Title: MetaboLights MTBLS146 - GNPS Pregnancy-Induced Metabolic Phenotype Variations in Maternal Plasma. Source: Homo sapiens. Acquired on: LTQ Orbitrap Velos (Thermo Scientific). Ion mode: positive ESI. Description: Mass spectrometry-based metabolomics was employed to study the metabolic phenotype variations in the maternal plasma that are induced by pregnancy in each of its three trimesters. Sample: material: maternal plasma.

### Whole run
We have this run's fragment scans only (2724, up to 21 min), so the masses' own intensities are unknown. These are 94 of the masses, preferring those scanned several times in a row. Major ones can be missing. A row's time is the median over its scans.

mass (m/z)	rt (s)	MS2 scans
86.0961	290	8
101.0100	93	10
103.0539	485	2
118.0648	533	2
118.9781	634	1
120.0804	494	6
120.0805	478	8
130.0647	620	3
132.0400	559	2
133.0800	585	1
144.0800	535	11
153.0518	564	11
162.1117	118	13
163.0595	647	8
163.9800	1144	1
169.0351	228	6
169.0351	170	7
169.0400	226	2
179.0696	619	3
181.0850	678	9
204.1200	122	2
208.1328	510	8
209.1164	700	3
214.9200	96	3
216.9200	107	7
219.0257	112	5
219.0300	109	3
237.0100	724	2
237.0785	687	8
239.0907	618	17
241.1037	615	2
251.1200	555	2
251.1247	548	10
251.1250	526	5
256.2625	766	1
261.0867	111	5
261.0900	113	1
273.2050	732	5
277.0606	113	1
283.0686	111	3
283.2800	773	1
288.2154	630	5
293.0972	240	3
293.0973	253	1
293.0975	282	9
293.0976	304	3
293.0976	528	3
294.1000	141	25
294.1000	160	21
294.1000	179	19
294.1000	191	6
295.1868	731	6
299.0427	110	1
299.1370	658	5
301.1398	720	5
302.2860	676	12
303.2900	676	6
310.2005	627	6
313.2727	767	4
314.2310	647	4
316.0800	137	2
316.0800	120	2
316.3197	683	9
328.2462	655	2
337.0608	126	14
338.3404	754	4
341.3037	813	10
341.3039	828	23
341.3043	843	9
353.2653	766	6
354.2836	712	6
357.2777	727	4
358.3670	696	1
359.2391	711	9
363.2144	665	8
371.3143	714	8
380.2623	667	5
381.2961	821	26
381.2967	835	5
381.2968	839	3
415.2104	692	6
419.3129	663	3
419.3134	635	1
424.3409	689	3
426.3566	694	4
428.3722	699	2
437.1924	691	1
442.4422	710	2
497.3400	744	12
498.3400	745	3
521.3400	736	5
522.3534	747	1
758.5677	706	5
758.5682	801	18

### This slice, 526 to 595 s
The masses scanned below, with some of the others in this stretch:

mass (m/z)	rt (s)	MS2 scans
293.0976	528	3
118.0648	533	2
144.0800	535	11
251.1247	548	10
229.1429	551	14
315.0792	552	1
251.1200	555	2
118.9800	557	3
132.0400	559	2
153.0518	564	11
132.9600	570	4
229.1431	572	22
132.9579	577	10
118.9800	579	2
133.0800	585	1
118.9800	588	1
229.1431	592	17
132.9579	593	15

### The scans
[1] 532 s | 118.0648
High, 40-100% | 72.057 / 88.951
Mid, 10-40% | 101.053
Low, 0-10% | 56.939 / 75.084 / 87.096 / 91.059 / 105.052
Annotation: Best ion formula, uncertain: C8H8N+. This scan alone may not settle the call.

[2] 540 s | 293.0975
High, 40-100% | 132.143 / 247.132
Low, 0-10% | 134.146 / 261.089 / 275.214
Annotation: Best ion formula, uncertain: C10H17N2O8+. Another ion of the same compound would help confirm this. Much of the strong signal is not assigned to this ion.

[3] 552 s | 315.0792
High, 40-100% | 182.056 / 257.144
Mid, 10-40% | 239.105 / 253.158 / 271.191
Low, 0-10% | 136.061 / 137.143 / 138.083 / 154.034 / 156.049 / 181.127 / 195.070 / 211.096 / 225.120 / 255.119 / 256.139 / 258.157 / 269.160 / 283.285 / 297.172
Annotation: Best ion formula, uncertain: C10H16N2NaO8+. This scan alone may not settle the call. Much of the strong signal is not assigned to this ion.

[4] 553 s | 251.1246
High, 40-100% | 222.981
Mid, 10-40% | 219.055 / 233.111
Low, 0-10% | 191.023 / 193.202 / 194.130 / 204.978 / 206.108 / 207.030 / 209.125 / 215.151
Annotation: The ion is C12H20NaO4+. Another ion of the same compound would help confirm this. Much of the strong signal is not assigned to this ion.

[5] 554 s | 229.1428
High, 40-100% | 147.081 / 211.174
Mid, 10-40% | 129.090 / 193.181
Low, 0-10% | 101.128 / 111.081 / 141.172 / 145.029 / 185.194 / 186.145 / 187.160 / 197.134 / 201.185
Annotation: Best ion formula, uncertain: C12H21O4+. This scan alone may not settle the call. Much of the strong signal is not assigned to this ion.

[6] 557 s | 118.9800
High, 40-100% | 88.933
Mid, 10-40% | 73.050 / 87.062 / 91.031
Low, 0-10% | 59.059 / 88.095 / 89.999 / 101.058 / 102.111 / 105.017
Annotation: Likely inorganic or metal-containing ion. This scan alone may not settle the call. (p = 0.78)

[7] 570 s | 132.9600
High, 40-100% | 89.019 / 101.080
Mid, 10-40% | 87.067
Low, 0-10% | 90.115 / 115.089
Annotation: Likely inorganic or metal-containing ion. This scan alone may not settle the call. (p = 0.78)

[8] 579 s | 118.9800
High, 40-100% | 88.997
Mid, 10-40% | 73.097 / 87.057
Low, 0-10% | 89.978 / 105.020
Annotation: Likely inorganic or metal-containing ion. This scan alone may not settle the call. (p = 0.78)

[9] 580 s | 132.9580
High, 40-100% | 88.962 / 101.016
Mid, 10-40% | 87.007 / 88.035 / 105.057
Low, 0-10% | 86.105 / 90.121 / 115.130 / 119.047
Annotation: Likely inorganic or metal-containing ion. This scan alone may not settle the call. (p = 0.72)

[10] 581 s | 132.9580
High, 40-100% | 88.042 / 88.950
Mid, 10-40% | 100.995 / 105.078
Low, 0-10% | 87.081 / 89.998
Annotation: Likely inorganic or metal-containing ion. This scan alone may not settle the call. (p = 0.66)

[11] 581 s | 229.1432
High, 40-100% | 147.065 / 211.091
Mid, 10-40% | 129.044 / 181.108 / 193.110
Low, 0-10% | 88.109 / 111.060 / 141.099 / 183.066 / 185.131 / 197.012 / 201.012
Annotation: The ion is C12H21O4+. This scan alone may not settle the call. Much of the strong signal is not assigned to this ion.

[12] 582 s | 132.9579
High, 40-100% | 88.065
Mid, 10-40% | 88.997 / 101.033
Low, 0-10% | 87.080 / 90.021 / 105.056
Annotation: Likely inorganic or metal-containing ion. This scan alone may not settle the call. (p = 0.66)

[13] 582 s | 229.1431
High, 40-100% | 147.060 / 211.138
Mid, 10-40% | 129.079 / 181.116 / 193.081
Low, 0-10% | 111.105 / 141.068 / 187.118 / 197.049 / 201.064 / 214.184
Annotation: Best ion formula, uncertain: C12H21O4+. This scan alone may not settle the call. Much of the strong signal is not assigned to this ion.

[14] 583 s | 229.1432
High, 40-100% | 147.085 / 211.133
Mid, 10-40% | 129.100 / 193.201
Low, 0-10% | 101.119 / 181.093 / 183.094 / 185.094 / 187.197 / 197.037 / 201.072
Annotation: Ion C12H21O4+, likely [M+H]+ of C12H20O4; structure open. (p = 0.71).
Fragment ions:
211.133: C12H19O3+ loss of H2O

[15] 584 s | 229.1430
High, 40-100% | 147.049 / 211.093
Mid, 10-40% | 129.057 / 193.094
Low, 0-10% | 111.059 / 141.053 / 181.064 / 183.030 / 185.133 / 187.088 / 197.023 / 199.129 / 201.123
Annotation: Best ion formula, uncertain: C12H21O4+. This scan alone may not settle the call. Much of the strong signal is not assigned to this ion.

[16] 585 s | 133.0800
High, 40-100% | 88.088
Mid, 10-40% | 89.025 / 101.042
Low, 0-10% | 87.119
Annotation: Best ion formula, uncertain: C5H13N2S+. This scan alone may not settle the call. Much of the strong signal is not assigned to this ion.

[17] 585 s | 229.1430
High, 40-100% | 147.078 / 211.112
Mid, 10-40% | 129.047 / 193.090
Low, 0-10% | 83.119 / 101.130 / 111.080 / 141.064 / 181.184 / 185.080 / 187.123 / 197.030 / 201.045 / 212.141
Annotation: Best ion formula, uncertain: C12H21O4+. This scan alone may not settle the call. Much of the strong signal is not assigned to this ion.

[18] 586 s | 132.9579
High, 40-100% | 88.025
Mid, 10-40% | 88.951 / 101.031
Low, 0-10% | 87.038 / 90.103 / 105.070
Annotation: Likely inorganic or metal-containing ion. This scan alone may not settle the call. (p = 0.78)

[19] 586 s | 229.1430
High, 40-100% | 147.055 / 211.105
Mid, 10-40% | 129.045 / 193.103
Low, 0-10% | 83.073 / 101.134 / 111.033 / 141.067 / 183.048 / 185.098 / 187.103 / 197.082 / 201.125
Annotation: The ion is C12H21O4+. This scan alone may not settle the call. Much of the strong signal is not assigned to this ion.

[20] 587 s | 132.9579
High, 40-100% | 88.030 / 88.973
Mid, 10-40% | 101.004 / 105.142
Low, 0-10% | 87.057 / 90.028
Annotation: Likely inorganic or metal-containing ion. This scan alone may not settle the call. (p = 0.70)

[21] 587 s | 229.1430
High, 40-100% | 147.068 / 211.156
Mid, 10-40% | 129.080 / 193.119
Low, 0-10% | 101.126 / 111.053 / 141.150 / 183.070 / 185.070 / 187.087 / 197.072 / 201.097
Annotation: Best ion formula, uncertain: C12H21O4+. This scan alone may not settle the call. Much of the strong signal is not assigned to this ion.

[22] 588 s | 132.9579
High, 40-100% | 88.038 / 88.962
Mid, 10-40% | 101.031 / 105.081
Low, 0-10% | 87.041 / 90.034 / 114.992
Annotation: Likely inorganic or metal-containing ion. This scan alone may not settle the call. (p = 0.76)

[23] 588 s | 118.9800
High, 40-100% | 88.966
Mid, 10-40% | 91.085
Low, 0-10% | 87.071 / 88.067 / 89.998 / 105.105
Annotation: Likely inorganic or metal-containing ion. This scan alone may not settle the call. (p = 0.78)

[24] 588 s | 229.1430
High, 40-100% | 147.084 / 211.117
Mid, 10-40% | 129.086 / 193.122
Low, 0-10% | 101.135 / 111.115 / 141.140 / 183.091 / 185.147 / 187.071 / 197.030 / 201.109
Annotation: Best ion formula, uncertain: C12H21O4+. This scan alone may not settle the call. Much of the strong signal is not assigned to this ion.

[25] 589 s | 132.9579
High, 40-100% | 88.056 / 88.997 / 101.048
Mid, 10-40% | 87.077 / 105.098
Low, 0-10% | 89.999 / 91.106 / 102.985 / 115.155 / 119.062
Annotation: Likely inorganic or metal-containing ion. This scan alone may not settle the call. (p = 0.59)

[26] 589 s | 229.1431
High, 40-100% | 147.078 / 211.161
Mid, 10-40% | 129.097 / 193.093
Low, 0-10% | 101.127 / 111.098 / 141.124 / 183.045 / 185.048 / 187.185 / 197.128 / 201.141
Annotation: Best ion formula, uncertain: C12H21O4+. This scan alone may not settle the call. Much of the strong signal is not assigned to this ion.

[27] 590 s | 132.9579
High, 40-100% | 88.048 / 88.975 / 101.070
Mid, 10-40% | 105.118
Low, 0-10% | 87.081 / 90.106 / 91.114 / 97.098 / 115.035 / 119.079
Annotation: Likely inorganic or metal-containing ion. This scan alone may not settle the call. (p = 0.68)

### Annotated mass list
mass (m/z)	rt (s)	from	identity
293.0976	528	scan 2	tentatively C10H17N2O8+ (the spectrum may be mixed)
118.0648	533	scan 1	tentatively C8H8N+
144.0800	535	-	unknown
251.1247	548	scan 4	probably C12H20NaO4+ (the spectrum may be mixed)
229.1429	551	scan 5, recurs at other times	tentatively C12H21O4+ (the spectrum may be mixed) (perhaps background, or a peak's tail)
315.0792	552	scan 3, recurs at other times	tentatively C10H16N2NaO8+ (the spectrum may be mixed) (perhaps background, or a peak's tail)
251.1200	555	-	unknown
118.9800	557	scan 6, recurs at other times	probably an inorganic or metal-containing ion (perhaps background, or a peak's tail)
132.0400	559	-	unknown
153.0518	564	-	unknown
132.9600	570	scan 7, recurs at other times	probably an inorganic or metal-containing ion (perhaps background, or a peak's tail)
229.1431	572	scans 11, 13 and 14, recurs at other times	probably C12H20O4 [M+H]+ (perhaps background, or a peak's tail)
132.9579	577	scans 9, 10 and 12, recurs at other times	probably an inorganic or metal-containing ion (perhaps background, or a peak's tail)
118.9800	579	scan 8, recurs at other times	probably an inorganic or metal-containing ion (perhaps background, or a peak's tail)
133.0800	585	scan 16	tentatively C5H13N2S+ (the spectrum may be mixed)
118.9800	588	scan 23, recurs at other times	probably an inorganic or metal-containing ion (perhaps background, or a peak's tail)
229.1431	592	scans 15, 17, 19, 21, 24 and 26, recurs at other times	tentatively C12H21O4+ (the spectrum may be mixed) (perhaps background, or a peak's tail)
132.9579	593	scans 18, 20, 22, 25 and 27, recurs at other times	probably an inorganic or metal-containing ion (perhaps background, or a peak's tail)